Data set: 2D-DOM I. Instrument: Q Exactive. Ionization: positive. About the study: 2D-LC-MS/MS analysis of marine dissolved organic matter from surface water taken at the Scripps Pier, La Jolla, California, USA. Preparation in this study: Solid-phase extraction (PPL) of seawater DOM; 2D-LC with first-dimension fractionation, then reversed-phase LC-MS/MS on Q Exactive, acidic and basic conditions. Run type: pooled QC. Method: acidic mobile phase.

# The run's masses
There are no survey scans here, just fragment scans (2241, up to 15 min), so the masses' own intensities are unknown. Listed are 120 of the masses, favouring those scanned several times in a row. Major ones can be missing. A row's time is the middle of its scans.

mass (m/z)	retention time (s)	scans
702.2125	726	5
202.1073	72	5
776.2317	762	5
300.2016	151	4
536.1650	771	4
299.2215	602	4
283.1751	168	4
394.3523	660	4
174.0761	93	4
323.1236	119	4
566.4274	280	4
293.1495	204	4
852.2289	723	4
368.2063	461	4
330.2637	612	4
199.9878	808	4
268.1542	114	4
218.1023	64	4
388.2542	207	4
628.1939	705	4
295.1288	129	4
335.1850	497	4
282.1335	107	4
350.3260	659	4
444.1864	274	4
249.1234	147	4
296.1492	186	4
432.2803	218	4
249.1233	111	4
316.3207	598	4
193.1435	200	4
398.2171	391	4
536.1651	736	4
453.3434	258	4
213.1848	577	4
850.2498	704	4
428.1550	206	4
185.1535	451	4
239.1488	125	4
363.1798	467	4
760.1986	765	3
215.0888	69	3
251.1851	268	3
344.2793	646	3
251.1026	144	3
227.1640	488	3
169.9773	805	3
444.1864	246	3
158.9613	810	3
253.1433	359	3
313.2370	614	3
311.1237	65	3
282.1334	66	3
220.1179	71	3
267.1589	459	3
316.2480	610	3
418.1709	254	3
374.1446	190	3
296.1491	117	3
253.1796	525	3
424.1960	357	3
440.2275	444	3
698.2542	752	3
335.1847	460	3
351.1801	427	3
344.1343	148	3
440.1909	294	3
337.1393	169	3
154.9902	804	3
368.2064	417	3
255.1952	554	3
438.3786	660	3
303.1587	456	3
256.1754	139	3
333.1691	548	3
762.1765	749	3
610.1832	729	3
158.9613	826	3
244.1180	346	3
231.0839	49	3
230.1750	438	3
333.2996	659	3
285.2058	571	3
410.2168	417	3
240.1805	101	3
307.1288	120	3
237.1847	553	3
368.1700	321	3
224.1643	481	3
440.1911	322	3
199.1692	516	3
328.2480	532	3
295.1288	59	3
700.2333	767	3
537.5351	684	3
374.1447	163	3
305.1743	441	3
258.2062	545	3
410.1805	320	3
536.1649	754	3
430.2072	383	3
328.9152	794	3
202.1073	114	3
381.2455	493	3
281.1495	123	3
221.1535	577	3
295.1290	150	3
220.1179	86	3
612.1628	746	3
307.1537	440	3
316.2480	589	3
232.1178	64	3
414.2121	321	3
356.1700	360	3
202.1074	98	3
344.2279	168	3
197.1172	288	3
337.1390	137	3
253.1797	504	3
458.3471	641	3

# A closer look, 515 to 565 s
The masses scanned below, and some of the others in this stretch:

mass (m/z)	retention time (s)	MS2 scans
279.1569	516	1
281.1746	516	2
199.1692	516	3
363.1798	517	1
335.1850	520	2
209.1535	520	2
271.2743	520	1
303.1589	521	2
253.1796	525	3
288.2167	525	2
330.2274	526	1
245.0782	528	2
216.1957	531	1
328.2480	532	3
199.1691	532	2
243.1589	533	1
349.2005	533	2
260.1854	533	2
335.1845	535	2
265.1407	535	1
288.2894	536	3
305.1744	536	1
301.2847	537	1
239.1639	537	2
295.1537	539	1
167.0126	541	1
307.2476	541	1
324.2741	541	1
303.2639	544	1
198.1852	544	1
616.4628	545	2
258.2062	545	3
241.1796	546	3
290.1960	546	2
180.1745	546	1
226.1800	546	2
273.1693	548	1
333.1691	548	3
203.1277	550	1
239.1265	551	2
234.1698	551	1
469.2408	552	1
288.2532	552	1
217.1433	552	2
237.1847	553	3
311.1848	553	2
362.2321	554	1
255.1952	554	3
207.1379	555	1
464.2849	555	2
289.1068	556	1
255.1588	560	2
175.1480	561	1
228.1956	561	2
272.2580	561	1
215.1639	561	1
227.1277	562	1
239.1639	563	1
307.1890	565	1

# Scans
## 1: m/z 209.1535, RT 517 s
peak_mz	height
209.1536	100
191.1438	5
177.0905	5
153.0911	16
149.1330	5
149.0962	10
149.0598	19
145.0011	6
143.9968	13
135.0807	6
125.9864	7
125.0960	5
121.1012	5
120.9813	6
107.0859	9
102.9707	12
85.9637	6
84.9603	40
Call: Ion formula C13H21O2+; adduct and structure open. A better scan would help confirm this.

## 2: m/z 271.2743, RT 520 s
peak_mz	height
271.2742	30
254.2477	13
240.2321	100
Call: [M+H]+ of C16H34N2O; a weak lead is N-[3-(methylamino)propyl]dodecanamide, CCCCCCCCCCCC(=O)NCCCNC or something close to it.
Assigned peaks: 240.2321 C15H30NO+ loss of CH5N; 254.2477 C16H32NO+ loss of NH3; 271.2742 precursor

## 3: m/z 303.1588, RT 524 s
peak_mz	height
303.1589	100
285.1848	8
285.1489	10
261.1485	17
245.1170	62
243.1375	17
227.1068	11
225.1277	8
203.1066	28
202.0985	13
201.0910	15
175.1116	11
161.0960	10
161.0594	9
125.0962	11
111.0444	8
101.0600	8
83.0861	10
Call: Ion formula C18H23O4+; adduct and structure open.
Assigned peaks: 83.0861 C6H11+; 101.0600 C5H9O2+; 111.0444 C6H7O2+; 125.0962 C8H13O+; 161.0594 C10H9O2+; 161.0960 C11H13O+; 175.1116 C12H15O+; 201.0910 C13H13O2+; 202.0985 C13H14O2+•; 203.1066 C13H15O2+; 225.1277 C16H17O+ loss of C2H6O3; 227.1068 C15H15O2+ loss of C3H8O2; 243.1375 C16H19O2+ loss of C2H4O2; 245.1170 C15H17O3+ loss of C3H6O; 261.1485 C16H21O3+ loss of C2H2O; 285.1489 C18H21O3+ loss of H2O; 303.1589 precursor

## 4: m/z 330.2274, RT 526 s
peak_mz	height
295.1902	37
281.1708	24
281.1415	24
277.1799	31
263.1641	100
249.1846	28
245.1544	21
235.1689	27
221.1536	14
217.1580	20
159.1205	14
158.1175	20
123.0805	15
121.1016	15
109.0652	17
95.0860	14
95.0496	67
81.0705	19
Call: Ion formula C17H32NO5+; adduct and structure open.
Assigned peaks: 81.0705 C6H9+; 95.0496 C6H7O+; 95.0860 C7H11+; 109.0652 C7H9O+; 121.1016 C9H13+; 123.0805 C8H11O+; 158.1175 C8H16NO2+; 221.1536 C14H21O2+; 235.1689 C15H23O2+; 245.1544 C16H21O2+; 249.1846 C16H25O2+; 263.1641 C16H23O3+; 277.1799 C17H25O3+ loss of 2 H2O + NH3; 295.1902 C17H27O4+ loss of H2O + NH3

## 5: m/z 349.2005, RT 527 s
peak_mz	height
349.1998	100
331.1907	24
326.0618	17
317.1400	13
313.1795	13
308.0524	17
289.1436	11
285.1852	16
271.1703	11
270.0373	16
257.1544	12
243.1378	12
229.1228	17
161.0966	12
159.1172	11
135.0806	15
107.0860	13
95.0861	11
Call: Likely formula C20H28O5 ([M+H]+, ion C20H29O5+).
Assigned peaks: 95.0861 C7H11+; 107.0860 C8H11+; 135.0806 C9H11O+; 159.1172 C12H15+; 161.0966 C11H13O+; 229.1228 C15H17O2+; 243.1378 C16H19O2+; 257.1544 C17H21O2+ loss of C3H8O3; 271.1703 C18H23O2+ loss of C2H6O3; 285.1852 C19H25O2+ loss of CH2O2 + H2O; 289.1436 C17H21O4+ loss of C3H8O; 313.1795 C20H25O3+ loss of 2 H2O; 331.1907 C20H27O4+ loss of H2O; 349.1998 precursor

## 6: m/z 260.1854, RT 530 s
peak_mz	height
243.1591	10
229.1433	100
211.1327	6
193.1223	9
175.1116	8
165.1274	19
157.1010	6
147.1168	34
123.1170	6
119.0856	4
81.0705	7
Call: Ion formula C13H26NO4+; adduct and structure open.
Assigned peaks: 81.0705 C6H9+; 119.0856 C9H11+; 123.1170 C9H15+; 147.1168 C11H15+; 157.1010 C12H13+; 165.1274 C11H17O+; 175.1116 C12H15O+; 193.1223 C12H17O2+; 211.1327 C12H19O3+; 229.1433 C12H21O4+ loss of CH5N; 243.1591 C13H23O4+ loss of NH3

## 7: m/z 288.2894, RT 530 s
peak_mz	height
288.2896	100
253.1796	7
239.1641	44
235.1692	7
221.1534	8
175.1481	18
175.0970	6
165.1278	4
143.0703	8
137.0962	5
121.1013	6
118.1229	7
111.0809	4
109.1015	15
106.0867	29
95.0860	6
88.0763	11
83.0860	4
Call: Ion formula C17H38NO2+; adduct and structure open.

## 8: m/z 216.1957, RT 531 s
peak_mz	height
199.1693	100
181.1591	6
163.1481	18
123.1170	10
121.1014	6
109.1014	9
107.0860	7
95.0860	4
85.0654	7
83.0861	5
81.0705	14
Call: Ion formula C12H26NO2+; adduct and structure open.
Assigned peaks: 81.0705 C6H9+; 83.0861 C6H11+; 85.0654 C5H9O+; 95.0860 C7H11+; 107.0860 C8H11+; 109.1014 C8H13+; 121.1014 C9H13+; 123.1170 C9H15+; 163.1481 C12H19+ loss of 2 H2O + NH3; 181.1591 C12H21O+ loss of H2O + NH3; 199.1693 C12H23O2+ loss of NH3

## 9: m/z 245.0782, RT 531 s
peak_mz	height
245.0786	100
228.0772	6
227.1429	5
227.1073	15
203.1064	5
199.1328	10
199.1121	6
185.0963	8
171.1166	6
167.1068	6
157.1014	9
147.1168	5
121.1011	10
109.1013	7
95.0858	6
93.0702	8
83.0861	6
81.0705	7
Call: Best ion formula, uncertain: C12H14NaO4+.
Assigned peaks: 81.0705 C6H9+; 83.0861 C6H11+; 93.0702 C7H9+; 95.0858 C7H11+; 109.1013 C8H13+; 121.1011 C9H13+; 245.0786 precursor

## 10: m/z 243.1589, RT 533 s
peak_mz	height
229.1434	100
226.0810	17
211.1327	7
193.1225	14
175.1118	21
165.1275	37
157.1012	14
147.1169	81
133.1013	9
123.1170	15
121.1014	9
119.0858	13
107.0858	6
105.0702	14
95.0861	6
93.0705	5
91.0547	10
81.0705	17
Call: A weak lead: FA 12:2;O2 methyl ester, C13H22O4, [M+H]+.
Assigned peaks: 81.0705 C6H9+; 91.0547 C7H7+; 93.0705 C7H9+; 95.0861 C7H11+; 105.0702 C8H9+; 107.0858 C8H11+; 119.0858 C9H11+; 121.1014 C9H13+; 123.1170 C9H15+; 133.1013 C10H13+; 147.1169 C11H15+; 157.1012 C12H13+; 165.1275 C11H17O+ loss of C2H6O3; 175.1118 C12H15O+; 193.1225 C12H17O2+; 211.1327 C12H19O3+ loss of CH4O; 229.1434 C12H21O4+ loss of CH2

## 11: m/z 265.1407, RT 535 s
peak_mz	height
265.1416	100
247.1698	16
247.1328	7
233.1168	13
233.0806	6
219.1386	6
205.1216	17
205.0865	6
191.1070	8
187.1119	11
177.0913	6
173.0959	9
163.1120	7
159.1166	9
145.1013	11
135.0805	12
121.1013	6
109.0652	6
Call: Elutes with scan 10, and together they fit one molecule, C13H22O4, as [M+H]+ there and [M+Na]+ here. So this ion is probably C13H22NaO4+.
Assigned peaks: 109.0652 C7H9O+; 121.1013 C9H13+; 135.0805 C9H11O+; 145.1013 C11H13+; 159.1166 C12H15+; 163.1120 C11H15O+; 173.0959 C12H13O+; 177.0913 C11H13O2+; 187.1119 C13H15O+; 191.1070 C12H15O2+; 265.1416 precursor

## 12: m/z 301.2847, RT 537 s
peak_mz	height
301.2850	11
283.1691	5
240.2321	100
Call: Likely formula C17H36N2O2 ([M+H]+, ion C17H37N2O2+).
Assigned peaks: 240.2321 C15H30NO+ loss of C2H7NO; 301.2850 precursor
Ranked candidates for C17H36N2O2 [M+H]+: lauramidopropyl dimethylamine oxide, CCCCCCCCCCCC(=O)NCCC[N+](C)(C)[O-], p=49%; none of these, p=51%

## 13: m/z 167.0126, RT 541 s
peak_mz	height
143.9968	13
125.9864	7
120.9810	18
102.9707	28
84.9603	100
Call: Likely inorganic or metal-containing ion.

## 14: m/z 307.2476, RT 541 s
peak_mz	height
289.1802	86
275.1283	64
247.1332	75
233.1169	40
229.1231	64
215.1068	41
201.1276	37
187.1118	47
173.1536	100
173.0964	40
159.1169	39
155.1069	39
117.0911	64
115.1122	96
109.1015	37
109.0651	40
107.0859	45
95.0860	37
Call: Likely formula C16H34O5 ([M+H]+, ion C16H35O5+).

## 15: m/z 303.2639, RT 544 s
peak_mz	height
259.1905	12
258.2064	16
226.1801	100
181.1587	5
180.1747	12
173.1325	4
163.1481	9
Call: Best ion formula, uncertain: C16H35N2O3+.
Assigned peaks: 163.1481 C12H19+; 226.1801 C13H24NO2+; 258.2064 C14H28NO3+ loss of C2H7N

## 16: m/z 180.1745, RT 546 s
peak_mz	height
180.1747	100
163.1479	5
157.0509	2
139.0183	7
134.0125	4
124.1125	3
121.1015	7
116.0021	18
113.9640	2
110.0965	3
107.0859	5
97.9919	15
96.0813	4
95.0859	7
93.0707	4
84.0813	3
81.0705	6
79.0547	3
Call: Ion formula C12H22N+; adduct and structure open. This ion alone may not settle the call.

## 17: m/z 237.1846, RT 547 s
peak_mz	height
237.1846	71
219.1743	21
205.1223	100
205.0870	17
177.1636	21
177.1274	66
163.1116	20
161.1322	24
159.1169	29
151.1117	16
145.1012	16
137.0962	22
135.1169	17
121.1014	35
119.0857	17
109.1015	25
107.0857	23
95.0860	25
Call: Ion formula C15H25O2+; adduct and structure open.
Assigned peaks: 95.0860 C7H11+; 107.0857 C8H11+; 109.1015 C8H13+; 119.0857 C9H11+; 121.1014 C9H13+; 135.1169 C10H15+; 137.0962 C9H13O+; 151.1117 C10H15O+ loss of C5H10O; 159.1169 C12H15+; 161.1322 C12H17+ loss of C3H8O2; 163.1116 C11H15O+ loss of C4H10O; 177.1274 C12H17O+ loss of C3H8O; 177.1636 C13H21+ loss of C2H4O2; 219.1743 C15H23O+ loss of H2O; 237.1846 precursor

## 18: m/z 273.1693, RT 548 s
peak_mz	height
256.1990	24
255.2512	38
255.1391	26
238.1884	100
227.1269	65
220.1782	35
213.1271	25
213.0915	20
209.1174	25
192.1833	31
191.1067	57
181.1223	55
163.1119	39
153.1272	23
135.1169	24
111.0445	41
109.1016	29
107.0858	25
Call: Likely formula C14H24O5 ([M+H]+, ion C14H25O5+).
Assigned peaks: 107.0858 C8H11+; 109.1016 C8H13+; 111.0445 C6H7O2+; 135.1169 C10H15+; 153.1272 C10H17O+; 163.1119 C11H15O+; 181.1223 C11H17O2+ loss of C3H8O3; 191.1067 C12H15O2+; 209.1174 C12H17O3+

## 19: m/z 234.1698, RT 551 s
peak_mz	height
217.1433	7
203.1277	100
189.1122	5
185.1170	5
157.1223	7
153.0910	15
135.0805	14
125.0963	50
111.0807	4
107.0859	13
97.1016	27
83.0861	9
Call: [M+NH4]+ of C11H20O4; best candidate, uncertain: Dimethyl azelate, COC(=O)CCCCCCCC(=O)OC. Likely class: Fatty Acyls.
Assigned peaks: 83.0861 C6H11+; 97.1016 C7H13+; 107.0859 C8H11+; 111.0807 C7H11O+; 125.0963 C8H13O+; 135.0805 C9H11O+; 153.0910 C9H13O2+; 157.1223 C9H17O2+ loss of C2H7NO2; 185.1170 C10H17O3+; 189.1122 C9H17O4+ loss of C2H7N; 203.1277 C10H19O4+ loss of CH5N; 217.1433 C11H21O4+ loss of NH3
Ranked candidates for C11H20O4 [M+NH4]+: Dimethyl azelate, COC(=O)CCCCCCCC(=O)OC, p=52%; 10-Methoxy-10-oxodecanoic acid, COC(=O)CCCCCCCCC(=O)O, p=6%; none of these, p=42%

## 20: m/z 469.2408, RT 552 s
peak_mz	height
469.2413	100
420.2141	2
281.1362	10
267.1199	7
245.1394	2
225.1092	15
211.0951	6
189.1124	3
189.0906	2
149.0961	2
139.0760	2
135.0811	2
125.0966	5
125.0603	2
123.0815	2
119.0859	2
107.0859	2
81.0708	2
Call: Best ion formula, uncertain: C22H38NaO9+.
Assigned peaks: 81.0708 C6H9+; 107.0859 C8H11+; 119.0859 C9H11+; 123.0815 C8H11O+; 125.0603 C7H9O2+; 125.0966 C8H13O+; 135.0811 C9H11O+; 139.0760 C8H11O2+; 149.0961 C10H13O+; 189.0906 C12H13O2+; 189.1124 C9H17O4+; 211.0951 C9H16NaO4+; 225.1092 C10H18NaO4+; 245.1394 C12H21O5+; 267.1199 C12H20NaO5+; 281.1362 C13H22NaO5+; 469.2413 precursor

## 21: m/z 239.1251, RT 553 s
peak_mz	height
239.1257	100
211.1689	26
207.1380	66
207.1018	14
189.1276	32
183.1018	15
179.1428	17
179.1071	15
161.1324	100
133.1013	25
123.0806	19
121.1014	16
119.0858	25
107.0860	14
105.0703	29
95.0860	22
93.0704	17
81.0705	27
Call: Best ion formula, uncertain: C11H20NaO4+.
Assigned peaks: 81.0705 C6H9+; 93.0704 C7H9+; 95.0860 C7H11+; 105.0703 C8H9+; 107.0860 C8H11+; 119.0858 C9H11+; 121.1014 C9H13+; 123.0806 C8H11O+; 133.1013 C10H13+; 179.1071 C11H15O2+; 183.1018 C10H15O3+; 239.1257 precursor

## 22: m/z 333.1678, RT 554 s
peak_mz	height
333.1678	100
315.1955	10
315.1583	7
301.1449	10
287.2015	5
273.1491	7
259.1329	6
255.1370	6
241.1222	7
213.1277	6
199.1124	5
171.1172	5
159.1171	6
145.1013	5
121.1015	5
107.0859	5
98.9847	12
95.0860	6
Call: Best ion formula, uncertain: C17H26NaO5+. This ion alone may not settle the call.
Assigned peaks: 95.0860 C7H11+; 107.0859 C8H11+; 121.1015 C9H13+; 145.1013 C11H13+; 159.1171 C12H15+; 171.1172 C13H15+; 199.1124 C14H15O+; 213.1277 C15H17O+; 241.1222 C16H17O2+; 255.1370 C15H20NaO2+ loss of C2H6O3; 259.1329 C16H19O3+; 273.1491 C17H21O3+; 315.1583 C17H24NaO4+ loss of H2O; 333.1678 precursor

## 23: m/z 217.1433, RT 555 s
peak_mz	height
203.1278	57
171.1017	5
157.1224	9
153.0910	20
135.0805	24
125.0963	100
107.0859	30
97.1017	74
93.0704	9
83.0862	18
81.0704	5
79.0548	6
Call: Appears at about the same time as scan 19, and the two masses fit one molecule, C11H20O4, as [M+NH4]+ there and [M+H]+ here. [M+H]+ of C11H20O4, probably Dimethyl azelate, COC(=O)CCCCCCCC(=O)OC. Likely class: Fatty Acyls.
Assigned peaks: 79.0548 C6H7+; 81.0704 C6H9+; 83.0862 C6H11+; 93.0704 C7H9+; 97.1017 C7H13+; 107.0859 C8H11+; 125.0963 C8H13O+ loss of C3H8O3; 135.0805 C9H11O+; 153.0910 C9H13O2+; 157.1224 C9H17O2+ from *CCCCCCCC(=O)OC; 171.1017 C9H15O3+ loss of C2H6O; 203.1278 C10H19O4+ loss of CH2
Ranked candidates for C11H20O4 [M+H]+: Dimethyl azelate, COC(=O)CCCCCCCC(=O)OC, p=71%; 10-Methoxy-10-oxodecanoic acid, COC(=O)CCCCCCCCC(=O)O, p=4%; none of these, p=25%

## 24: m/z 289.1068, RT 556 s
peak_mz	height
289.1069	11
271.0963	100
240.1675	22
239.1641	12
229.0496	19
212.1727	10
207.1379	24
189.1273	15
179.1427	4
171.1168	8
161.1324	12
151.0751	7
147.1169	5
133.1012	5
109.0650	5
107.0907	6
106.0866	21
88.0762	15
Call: Best ion formula, uncertain: C16H17O5+.
Assigned peaks: 109.0650 C7H9O+; 133.1012 C10H13+; 151.0751 C9H11O2+; 171.1168 C13H15+; 189.1273 C13H17O+ loss of C3O4; 229.0496 C13H9O4+ loss of C3H8O; 271.0963 C16H15O4+ loss of H2O; 289.1069 precursor

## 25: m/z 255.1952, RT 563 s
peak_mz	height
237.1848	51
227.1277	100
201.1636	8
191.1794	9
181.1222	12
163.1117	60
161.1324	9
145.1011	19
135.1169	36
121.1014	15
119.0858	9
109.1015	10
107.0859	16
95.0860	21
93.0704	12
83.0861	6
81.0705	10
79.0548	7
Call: Ion formula C15H27O3+; adduct and structure open. Some main peaks are unassigned, so the spectrum may be mixed.

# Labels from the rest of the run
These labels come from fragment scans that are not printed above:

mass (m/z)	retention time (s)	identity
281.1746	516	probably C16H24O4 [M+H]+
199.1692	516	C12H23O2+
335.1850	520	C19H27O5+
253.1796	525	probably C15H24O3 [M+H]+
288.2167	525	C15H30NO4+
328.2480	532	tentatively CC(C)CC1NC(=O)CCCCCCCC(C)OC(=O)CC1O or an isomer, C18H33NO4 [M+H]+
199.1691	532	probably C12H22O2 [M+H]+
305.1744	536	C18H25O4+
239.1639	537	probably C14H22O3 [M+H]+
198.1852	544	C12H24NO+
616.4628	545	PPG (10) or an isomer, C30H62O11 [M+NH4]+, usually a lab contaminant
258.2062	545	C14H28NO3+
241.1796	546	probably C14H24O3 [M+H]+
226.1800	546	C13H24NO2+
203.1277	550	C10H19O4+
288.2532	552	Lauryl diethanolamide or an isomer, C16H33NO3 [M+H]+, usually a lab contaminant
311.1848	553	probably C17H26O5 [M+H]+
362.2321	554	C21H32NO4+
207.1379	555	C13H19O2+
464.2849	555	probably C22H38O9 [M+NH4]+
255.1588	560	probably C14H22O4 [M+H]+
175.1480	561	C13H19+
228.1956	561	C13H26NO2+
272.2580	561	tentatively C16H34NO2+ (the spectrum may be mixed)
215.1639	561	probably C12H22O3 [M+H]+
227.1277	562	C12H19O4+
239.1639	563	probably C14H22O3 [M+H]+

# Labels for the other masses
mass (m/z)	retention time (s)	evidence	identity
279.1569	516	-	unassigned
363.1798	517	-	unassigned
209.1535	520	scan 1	probably C13H21O2+
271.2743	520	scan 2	tentatively N-[3-(methylamino)propyl]dodecanamide or an isomer, C16H34N2O [M+H]+, usually a lab contaminant
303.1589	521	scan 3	C18H23O4+
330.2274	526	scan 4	C17H32NO5+
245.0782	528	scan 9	tentatively C12H14NaO4+
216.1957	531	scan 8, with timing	probably [M+NH4]+ of the molecule that gives 199.1691 (C12H22O2)
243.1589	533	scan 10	tentatively FA 12:2;O2 methyl ester, C13H22O4 [M+H]+
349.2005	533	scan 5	probably C20H28O5 [M+H]+
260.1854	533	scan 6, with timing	probably [M+NH4]+ of the molecule that gives 243.1589 (tentatively FA 12:2;O2 methyl ester)
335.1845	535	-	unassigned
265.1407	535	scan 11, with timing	probably [M+Na]+ of the molecule that gives 243.1589 (tentatively FA 12:2;O2 methyl ester)
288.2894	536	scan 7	probably C17H38NO2+
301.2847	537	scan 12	probably C17H36N2O2 [M+H]+
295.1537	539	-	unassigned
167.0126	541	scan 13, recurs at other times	probably an inorganic or metal-containing ion (perhaps background, or a peak's tail)
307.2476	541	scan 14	probably C16H34O5 [M+H]+
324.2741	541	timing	probably [M+NH4]+ of the molecule that gives 307.2476 (C16H34O5)
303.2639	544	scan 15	tentatively C16H35N2O3+
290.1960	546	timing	probably [M+NH4]+ of the molecule that gives 273.1693 (C14H24O5)
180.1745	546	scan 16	probably C12H22N+
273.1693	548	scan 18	probably C14H24O5 [M+H]+
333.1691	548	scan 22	tentatively C17H26NaO5+
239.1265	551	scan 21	tentatively C11H20NaO4+
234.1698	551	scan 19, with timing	probably [M+NH4]+ of the molecule that gives 217.1433 (likely Dimethyl azelate)
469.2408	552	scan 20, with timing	probably [M+Na]+ of the molecule that gives 464.2849 (C22H38O9)
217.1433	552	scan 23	likely Dimethyl azelate, C11H20O4 [M+H]+
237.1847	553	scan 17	C15H25O2+
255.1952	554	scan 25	probably C15H27O3+ (the spectrum may be mixed)
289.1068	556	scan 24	tentatively C16H17O5+
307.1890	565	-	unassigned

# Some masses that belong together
- At 532 s, 2 masses probably come from one molecule, C12H22O2: 199.1691 [M+H]+ and 216.1957 [M+NH4]+.
- At 533 s, 3 masses probably come from one molecule, tentatively FA 12:2;O2 methyl ester (C13H22O4): 243.1589 [M+H]+, 265.1407 [M+Na]+ and 260.1854 [M+NH4]+.
- At 541 s, 2 masses probably come from one molecule, C16H34O5: 307.2476 [M+H]+ and 324.2741 [M+NH4]+.
- At 548 s, 2 masses probably come from one molecule, C14H24O5: 273.1693 [M+H]+ and 290.1960 [M+NH4]+.
- At 552 s, 2 masses probably come from one molecule, likely Dimethyl azelate (C11H20O4): 217.1433 [M+H]+ and 234.1698 [M+NH4]+.
- At 555 s, 2 masses probably come from one molecule, C22H38O9: 464.2849 [M+NH4]+ and 469.2408 [M+Na]+.